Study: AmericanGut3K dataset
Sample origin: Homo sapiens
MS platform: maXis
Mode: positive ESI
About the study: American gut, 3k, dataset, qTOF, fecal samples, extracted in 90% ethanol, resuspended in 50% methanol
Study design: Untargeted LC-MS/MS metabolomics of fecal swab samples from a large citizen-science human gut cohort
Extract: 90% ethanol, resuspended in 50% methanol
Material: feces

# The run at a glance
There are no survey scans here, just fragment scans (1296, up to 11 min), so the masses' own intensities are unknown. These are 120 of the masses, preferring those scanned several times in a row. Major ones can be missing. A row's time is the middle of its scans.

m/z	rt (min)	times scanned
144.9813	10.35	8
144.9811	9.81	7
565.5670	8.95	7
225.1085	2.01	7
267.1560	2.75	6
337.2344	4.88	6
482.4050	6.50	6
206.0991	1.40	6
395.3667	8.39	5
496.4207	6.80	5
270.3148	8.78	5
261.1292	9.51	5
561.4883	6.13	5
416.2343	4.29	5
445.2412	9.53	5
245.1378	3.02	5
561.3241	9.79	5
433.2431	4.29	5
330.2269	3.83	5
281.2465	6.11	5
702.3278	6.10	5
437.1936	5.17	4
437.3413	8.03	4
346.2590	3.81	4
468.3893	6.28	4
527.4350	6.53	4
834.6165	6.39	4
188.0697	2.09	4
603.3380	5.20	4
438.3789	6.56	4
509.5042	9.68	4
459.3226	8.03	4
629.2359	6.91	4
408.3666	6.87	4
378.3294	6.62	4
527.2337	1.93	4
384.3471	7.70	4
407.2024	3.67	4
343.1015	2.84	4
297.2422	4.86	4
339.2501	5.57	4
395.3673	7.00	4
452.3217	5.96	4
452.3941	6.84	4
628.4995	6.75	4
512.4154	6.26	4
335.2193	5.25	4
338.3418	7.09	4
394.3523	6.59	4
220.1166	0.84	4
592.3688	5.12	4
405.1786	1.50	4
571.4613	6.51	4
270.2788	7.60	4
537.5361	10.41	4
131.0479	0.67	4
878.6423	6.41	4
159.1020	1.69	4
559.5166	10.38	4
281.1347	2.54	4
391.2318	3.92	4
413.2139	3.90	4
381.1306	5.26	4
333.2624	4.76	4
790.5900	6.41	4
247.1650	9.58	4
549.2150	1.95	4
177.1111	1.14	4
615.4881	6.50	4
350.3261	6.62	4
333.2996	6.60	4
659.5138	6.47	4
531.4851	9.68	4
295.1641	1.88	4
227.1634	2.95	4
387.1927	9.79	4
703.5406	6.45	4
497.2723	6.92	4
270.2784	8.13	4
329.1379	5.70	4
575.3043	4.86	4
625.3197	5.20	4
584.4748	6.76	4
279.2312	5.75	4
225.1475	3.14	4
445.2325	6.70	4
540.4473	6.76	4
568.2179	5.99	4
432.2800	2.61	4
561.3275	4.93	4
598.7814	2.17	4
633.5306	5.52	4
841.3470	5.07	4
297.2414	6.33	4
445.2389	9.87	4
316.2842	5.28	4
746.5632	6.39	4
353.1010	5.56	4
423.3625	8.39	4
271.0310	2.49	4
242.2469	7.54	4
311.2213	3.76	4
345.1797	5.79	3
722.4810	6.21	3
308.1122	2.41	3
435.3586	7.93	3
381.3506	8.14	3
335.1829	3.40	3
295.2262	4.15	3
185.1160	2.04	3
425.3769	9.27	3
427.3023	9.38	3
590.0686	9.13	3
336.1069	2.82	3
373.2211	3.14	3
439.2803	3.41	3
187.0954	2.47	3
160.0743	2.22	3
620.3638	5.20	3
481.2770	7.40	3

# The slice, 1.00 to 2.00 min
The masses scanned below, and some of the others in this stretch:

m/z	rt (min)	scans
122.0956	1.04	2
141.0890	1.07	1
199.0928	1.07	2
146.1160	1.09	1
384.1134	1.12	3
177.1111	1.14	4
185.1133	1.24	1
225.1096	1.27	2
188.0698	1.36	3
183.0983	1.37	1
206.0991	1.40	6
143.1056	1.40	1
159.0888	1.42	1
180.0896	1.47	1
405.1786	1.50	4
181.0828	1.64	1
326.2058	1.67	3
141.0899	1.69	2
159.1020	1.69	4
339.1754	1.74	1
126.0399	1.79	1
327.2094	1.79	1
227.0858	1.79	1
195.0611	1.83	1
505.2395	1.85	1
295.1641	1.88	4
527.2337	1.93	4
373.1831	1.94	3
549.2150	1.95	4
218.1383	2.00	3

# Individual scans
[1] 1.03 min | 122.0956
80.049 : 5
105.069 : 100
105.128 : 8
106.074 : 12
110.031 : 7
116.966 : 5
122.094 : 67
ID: Tentative formulas, best first: C8H12N+, score 0.74. If C8H12N+: fragments: 105.069 C8H9+, 80.049 C5H6N+. Mass differences fit NH3 to 105.069.

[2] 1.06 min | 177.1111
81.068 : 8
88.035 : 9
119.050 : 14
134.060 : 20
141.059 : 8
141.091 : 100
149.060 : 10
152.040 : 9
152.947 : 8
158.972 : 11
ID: Tentative formulas, best first: C8H17O4+, score 0.18. Mass differences fit 2 H2O to 141.091.

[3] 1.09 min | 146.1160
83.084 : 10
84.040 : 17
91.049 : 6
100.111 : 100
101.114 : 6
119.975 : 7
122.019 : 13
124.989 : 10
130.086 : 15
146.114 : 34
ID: Mass differences fit CH2O2 to 100.111. Small ions: 100.111 C6H14N+.

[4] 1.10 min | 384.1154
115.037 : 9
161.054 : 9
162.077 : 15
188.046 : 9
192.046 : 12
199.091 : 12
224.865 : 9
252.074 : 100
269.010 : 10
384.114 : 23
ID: Tentatively S-N6-succinyladenosine, O=C(O)CC(Nc1ncnc2c1ncn2C1OC(CO)C(O)C1O)C(=O)O (C14H17N5O8, [M+H]+). Confidence 0.52.
Annotated peaks:
  384.114: C14H18N5O8+ precursor
  252.074: C11H12N2O5+•
  161.054: C5H9N2O4+
Candidates for C14H17N5O8 [M+H]+, with the chance of each:
  S-N6-succinyladenosine, O=C(O)CC(Nc1ncnc2c1ncn2C1OC(CO)C(O)C1O)C(=O)O, p=0.52
  not listed, p=0.48

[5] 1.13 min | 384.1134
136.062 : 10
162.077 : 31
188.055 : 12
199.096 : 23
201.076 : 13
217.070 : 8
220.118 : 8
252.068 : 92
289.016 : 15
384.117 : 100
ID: Tentatively S-N6-succinyladenosine, O=C(O)CC(Nc1ncnc2c1ncn2C1OC(CO)C(O)C1O)C(=O)O (C14H17N5O8, [M+H]+). Confidence 0.52. Likely class: Purine nucleosides.
Annotated peaks:
  384.117: C14H18N5O8+ precursor
  217.070: C9H13O6+
  199.096: C10H15O4+
  188.055: C7H10NO5+
  162.077: C7H8N5+
Candidates for C14H17N5O8 [M+H]+, with the chance of each:
  S-N6-succinyladenosine, O=C(O)CC(Nc1ncnc2c1ncn2C1OC(CO)C(O)C1O)C(=O)O, p=0.52
  not listed, p=0.48

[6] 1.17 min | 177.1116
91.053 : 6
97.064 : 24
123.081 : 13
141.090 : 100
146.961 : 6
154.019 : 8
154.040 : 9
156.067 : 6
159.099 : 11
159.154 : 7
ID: Ion formula probably C8H17O4+. This spectrum alone may not be enough to confirm it. Confidence 0.54.
Annotated peaks:
  141.090: C8H13O2+ (2 H2O lost)
  97.064: C6H9O+
  91.053: C7H7+

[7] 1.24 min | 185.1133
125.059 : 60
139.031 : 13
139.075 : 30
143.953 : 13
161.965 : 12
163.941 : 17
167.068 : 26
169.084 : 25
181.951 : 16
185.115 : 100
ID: Not annotated.

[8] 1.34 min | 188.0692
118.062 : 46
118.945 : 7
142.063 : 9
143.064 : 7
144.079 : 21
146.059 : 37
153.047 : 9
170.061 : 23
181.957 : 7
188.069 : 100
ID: The ion is C11H10NO2+. A better scan would help confirm this.

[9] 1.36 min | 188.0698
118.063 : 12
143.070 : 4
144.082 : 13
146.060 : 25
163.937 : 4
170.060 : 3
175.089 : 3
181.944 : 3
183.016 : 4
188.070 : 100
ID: The ion is C11H10NO2+.

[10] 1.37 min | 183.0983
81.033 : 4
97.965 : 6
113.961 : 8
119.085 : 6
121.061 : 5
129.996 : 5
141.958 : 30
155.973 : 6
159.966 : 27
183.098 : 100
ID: Likely inorganic or metal-containing ion. Confidence 0.80.

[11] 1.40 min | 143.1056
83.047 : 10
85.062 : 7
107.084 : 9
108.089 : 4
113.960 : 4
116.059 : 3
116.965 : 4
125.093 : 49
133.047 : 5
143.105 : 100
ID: Ion formula probably C8H15O2+. A better scan would help confirm this.

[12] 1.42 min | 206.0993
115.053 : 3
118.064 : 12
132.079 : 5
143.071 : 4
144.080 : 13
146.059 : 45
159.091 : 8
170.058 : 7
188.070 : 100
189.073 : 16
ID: Small ions: 144.080 C10H10N+.

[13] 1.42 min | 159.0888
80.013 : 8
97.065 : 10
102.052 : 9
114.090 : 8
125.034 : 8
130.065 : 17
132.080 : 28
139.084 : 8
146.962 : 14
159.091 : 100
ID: Small ions: 97.065 C6H9O+.

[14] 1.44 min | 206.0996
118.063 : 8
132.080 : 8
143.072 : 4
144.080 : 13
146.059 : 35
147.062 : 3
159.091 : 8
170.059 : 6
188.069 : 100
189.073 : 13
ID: Small ions: 144.080 C10H10N+, 132.080 C9H10N+.

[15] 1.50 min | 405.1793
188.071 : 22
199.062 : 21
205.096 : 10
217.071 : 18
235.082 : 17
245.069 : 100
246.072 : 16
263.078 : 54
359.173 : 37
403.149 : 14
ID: Mass differences fit CH2O2 to 359.173.

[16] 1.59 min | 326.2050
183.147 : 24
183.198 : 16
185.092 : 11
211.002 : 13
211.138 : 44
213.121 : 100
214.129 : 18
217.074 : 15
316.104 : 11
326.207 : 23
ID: Ion formula probably C16H28N3O4+. A better scan would help confirm this. Much of the strong signal is not assigned to this ion.

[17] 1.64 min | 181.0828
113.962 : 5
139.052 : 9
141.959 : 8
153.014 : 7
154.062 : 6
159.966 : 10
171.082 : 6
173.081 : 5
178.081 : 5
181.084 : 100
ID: Ion formula probably C8H14NaO3+. Another ion of the same compound would help confirm this.

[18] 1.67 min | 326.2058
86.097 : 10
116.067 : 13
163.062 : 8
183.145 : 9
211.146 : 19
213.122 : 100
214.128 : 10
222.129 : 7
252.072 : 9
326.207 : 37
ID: Ion formula probably C16H28N3O4+. Confidence 0.60.
Annotated peaks:
  326.207: C16H28N3O4+ precursor
  213.122: C10H17N2O3+
Candidates for C16H27N3O4 [M+H]+, with the chance of each:
  Ile-Pro-Pro, CCC(C)C(N)C(=O)N1CCCC1C(=O)N1CCCC1C(=O)O, p=0.32
  Leu-Pro-Pro, CC(C)CC(N)C(=O)N1CCCC1C(=O)N1CCCC1C(=O)O, p=0.23
  not listed, p=0.45

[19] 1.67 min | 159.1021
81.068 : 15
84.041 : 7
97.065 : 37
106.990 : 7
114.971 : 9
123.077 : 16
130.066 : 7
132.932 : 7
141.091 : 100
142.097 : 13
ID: C8H15O3+; most likely C8H14O3 as [M+H]+. No structure assigned. A better scan would help confirm this. Confidence 0.83.
Annotated peaks:
  141.091: C8H13O2+ (H2O lost)
  97.065: C6H9O+ (C2H6O2 lost)

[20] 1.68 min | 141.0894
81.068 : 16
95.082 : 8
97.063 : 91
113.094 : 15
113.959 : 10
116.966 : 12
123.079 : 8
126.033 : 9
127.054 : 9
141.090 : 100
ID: Appears at about the same time as scan 19, and the two masses fit one molecule, C8H14O3, as [M+H]+ there and [M+H-H2O]+ here. Without that clue: Mass differences fit CO to 113.094, C2H4O2 to 81.068.

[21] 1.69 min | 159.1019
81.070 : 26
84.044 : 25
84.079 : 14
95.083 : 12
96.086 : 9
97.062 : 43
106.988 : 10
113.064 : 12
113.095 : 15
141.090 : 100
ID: Mass differences fit CH2O2 to 113.095. Small ions: 81.070 C6H9+.

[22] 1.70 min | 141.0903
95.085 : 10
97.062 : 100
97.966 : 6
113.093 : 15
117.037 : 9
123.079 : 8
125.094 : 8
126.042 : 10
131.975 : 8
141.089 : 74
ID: Appears at about the same time as scan 19, and together they fit one molecule, C8H14O3, as [M+H]+ there and [M+H-H2O]+ here. So this ion is probably C8H13O2+.

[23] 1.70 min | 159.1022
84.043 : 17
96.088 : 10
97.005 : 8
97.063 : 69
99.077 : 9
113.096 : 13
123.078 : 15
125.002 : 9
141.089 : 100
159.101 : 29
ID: The ion is C8H15O3+. A better scan would help confirm this.

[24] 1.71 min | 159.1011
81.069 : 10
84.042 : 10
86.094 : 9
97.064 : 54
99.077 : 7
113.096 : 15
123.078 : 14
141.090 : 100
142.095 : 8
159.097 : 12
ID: C8H15O3+; most likely C8H14O3 as [M+H]+. No structure assigned. A better scan would help confirm this. Confidence 0.83.
Annotated peaks:
  141.090: C8H13O2+ (H2O lost)
  113.096: C7H13O+ (CH2O2 lost)
  97.064: C6H9O+ (C2H6O2 lost)
  81.069: C6H9+ (C2H6O3 lost)

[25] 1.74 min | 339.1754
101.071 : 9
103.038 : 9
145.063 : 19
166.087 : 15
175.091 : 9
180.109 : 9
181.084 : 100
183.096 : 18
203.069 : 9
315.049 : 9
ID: Small ions: 103.038 C4H7O3+, 101.071 C4H9N2O+.

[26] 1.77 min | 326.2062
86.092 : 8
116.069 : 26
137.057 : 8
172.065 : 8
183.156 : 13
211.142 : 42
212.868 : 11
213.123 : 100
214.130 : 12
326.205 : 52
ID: C16H28N3O4+; most likely C16H27N3O4 as [M+H]+. No structure assigned. Confidence 0.80.
Annotated peaks:
  326.205: C16H28N3O4+ precursor
  213.123: C10H17N2O3+
Candidates for C16H27N3O4 [M+H]+, with the chance of each:
  Ile-Pro-Pro, CCC(C)C(N)C(=O)N1CCCC1C(=O)N1CCCC1C(=O)O, p=0.37
  Leu-Pro-Pro, CC(C)CC(N)C(=O)N1CCCC1C(=O)N1CCCC1C(=O)O, p=0.32
  not listed, p=0.31

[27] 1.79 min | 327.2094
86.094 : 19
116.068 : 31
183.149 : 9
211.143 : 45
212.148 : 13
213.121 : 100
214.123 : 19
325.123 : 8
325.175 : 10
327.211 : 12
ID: Ion formula probably C16H28N3O4+. What was isolated is the M+1 isotope of that ion.

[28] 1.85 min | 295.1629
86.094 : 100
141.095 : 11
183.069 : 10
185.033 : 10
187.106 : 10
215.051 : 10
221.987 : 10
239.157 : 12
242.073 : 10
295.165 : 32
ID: Ion formula probably C15H23N2O4+. A better scan would help confirm this. Much of the strong signal is not assigned to this ion.

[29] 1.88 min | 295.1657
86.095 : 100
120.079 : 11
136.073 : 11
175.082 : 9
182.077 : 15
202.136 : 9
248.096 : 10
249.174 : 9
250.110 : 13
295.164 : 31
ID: Ion formula probably C15H23N2O4+. A better scan would help confirm this. Much of the strong signal is not assigned to this ion.

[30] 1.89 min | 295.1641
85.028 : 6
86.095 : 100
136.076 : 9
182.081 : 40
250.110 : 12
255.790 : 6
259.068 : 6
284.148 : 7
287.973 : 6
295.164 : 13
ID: Ion formula probably C15H23N2O4+. Much of the strong signal is not assigned to this ion.

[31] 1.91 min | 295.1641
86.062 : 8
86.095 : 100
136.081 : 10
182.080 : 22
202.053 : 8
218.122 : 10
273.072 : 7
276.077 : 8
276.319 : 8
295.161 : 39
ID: Ion formula probably C15H23N2O4+. Much of the strong signal is not assigned to this ion.

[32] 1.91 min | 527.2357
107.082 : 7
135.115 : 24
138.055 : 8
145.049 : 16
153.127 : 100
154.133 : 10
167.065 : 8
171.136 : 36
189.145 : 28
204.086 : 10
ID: C22H39O14+; most likely C22H38O14 as [M+H]+. No structure assigned. A better scan would help confirm this. Confidence 0.83.
Annotated peaks:
  153.127: C10H17O+
  145.049: C6H9O4+

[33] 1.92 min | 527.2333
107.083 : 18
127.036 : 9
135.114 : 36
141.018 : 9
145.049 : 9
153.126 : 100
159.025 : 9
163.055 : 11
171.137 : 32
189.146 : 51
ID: No annotation.

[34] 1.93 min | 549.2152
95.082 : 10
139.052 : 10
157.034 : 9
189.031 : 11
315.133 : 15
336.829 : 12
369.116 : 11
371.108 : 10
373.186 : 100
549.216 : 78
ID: Elutes with scan 32, and together they fit one molecule, C22H38O14, as [M+H]+ there and [M+Na]+ here. The ion is then C22H38NaO14+.
Annotated peaks:
  549.216: C22H38NaO14+ precursor
  373.186: C18H29O8+
  369.116: C15H22NaO9+

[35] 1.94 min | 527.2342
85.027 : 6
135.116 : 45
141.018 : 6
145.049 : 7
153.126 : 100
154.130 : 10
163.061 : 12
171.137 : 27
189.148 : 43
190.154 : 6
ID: C22H39O14+; most likely C22H38O14 as [M+H]+. No structure assigned. Confidence 0.85.
Annotated peaks:
  189.148: C10H21O3+
  171.137: C10H19O2+
  153.126: C10H17O+
  145.049: C6H9O4+
  141.018: C6H5O4+
  135.116: C10H15+
  85.027: C4H5O2+

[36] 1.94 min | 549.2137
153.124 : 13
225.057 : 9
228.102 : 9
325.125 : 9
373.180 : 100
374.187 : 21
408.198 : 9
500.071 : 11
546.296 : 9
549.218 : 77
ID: Appears at about the same time as scan 32, and together they fit one molecule, C22H38O14, as [M+H]+ there and [M+Na]+ here. The ion is then C22H38NaO14+.

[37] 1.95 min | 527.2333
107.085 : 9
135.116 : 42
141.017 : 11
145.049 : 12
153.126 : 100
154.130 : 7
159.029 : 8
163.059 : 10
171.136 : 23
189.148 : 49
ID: C22H39O14+; most likely C22H38O14 as [M+H]+. No structure assigned. Confidence 0.86.
Annotated peaks:
  189.148: C10H21O3+
  159.029: C6H7O5+
  153.126: C10H17O+
  145.049: C6H9O4+
  141.017: C6H5O4+
  135.116: C10H15+
  107.085: C8H11+

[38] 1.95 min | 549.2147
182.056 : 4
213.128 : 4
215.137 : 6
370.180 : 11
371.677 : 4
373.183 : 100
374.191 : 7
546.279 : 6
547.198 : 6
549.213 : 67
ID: Comes out with scan 32, and together they fit one molecule, C22H38O14, as [M+H]+ there and [M+Na]+ here. So this ion is probably C22H38NaO14+.
Annotated peaks:
  549.213: C22H38NaO14+ precursor
  373.183: C16H30NaO8+

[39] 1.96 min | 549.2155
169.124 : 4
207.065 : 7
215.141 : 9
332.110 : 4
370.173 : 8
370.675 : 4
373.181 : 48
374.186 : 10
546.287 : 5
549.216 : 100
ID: Comes out with scan 32, and together they fit one molecule, C22H38O14, as [M+H]+ there and [M+Na]+ here. That would make the ion C22H38NaO14+.
Annotated peaks:
  549.216: C22H38NaO14+ precursor
  373.181: C16H30NaO8+
  215.141: C13H20NaO+
  207.065: C11H11O4+

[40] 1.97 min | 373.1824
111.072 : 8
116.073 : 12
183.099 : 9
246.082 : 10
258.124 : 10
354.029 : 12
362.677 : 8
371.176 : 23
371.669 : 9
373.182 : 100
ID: Not annotated.

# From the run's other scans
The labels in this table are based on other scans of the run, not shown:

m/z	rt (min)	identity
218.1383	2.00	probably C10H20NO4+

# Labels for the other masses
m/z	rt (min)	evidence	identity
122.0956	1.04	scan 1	unlabelled
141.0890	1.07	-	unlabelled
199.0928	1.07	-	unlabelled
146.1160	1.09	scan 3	unlabelled
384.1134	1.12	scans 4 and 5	tentatively S-N6-succinyladenosine, C14H17N5O8 [M+H]+
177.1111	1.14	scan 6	tentatively C8H17O4+
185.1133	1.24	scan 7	unlabelled
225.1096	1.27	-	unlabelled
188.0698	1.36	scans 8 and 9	probably C11H10NO2+
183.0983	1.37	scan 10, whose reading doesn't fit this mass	unlabelled
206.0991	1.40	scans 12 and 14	unlabelled
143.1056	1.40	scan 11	tentatively C8H15O2+
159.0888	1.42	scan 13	unlabelled
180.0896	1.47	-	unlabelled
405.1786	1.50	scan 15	unlabelled
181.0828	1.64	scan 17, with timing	probably [M+Na]+ of the molecule that gives 159.1020 (C8H14O3)
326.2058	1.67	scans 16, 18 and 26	probably C16H27N3O4 [M+H]+
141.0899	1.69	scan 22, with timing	probably [M+H-H2O]+ of the molecule that gives 159.1020 (C8H14O3)
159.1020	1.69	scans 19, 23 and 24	probably C8H14O3 [M+H]+
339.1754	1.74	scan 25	unlabelled
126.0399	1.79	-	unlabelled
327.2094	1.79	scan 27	perhaps an isotope peak of C16H28N3O4+
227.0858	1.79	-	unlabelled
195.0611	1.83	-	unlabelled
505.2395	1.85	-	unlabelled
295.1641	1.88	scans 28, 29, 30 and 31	tentatively C15H23N2O4+ (the spectrum may be mixed)
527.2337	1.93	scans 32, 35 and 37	probably C22H38O14 [M+H]+
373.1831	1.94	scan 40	unlabelled
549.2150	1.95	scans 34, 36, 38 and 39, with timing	probably [M+Na]+ of the molecule that gives 527.2337 (C22H38O14)

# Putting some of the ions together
- At 1.69 min, 3 masses probably come from one molecule, C8H14O3: 159.1020 [M+H]+, 181.0828 [M+Na]+ and 141.0899 [M+H-H2O]+.
- At 1.93 min, 2 masses probably come from one molecule, C22H38O14: 527.2337 [M+H]+ and 549.2150 [M+Na]+.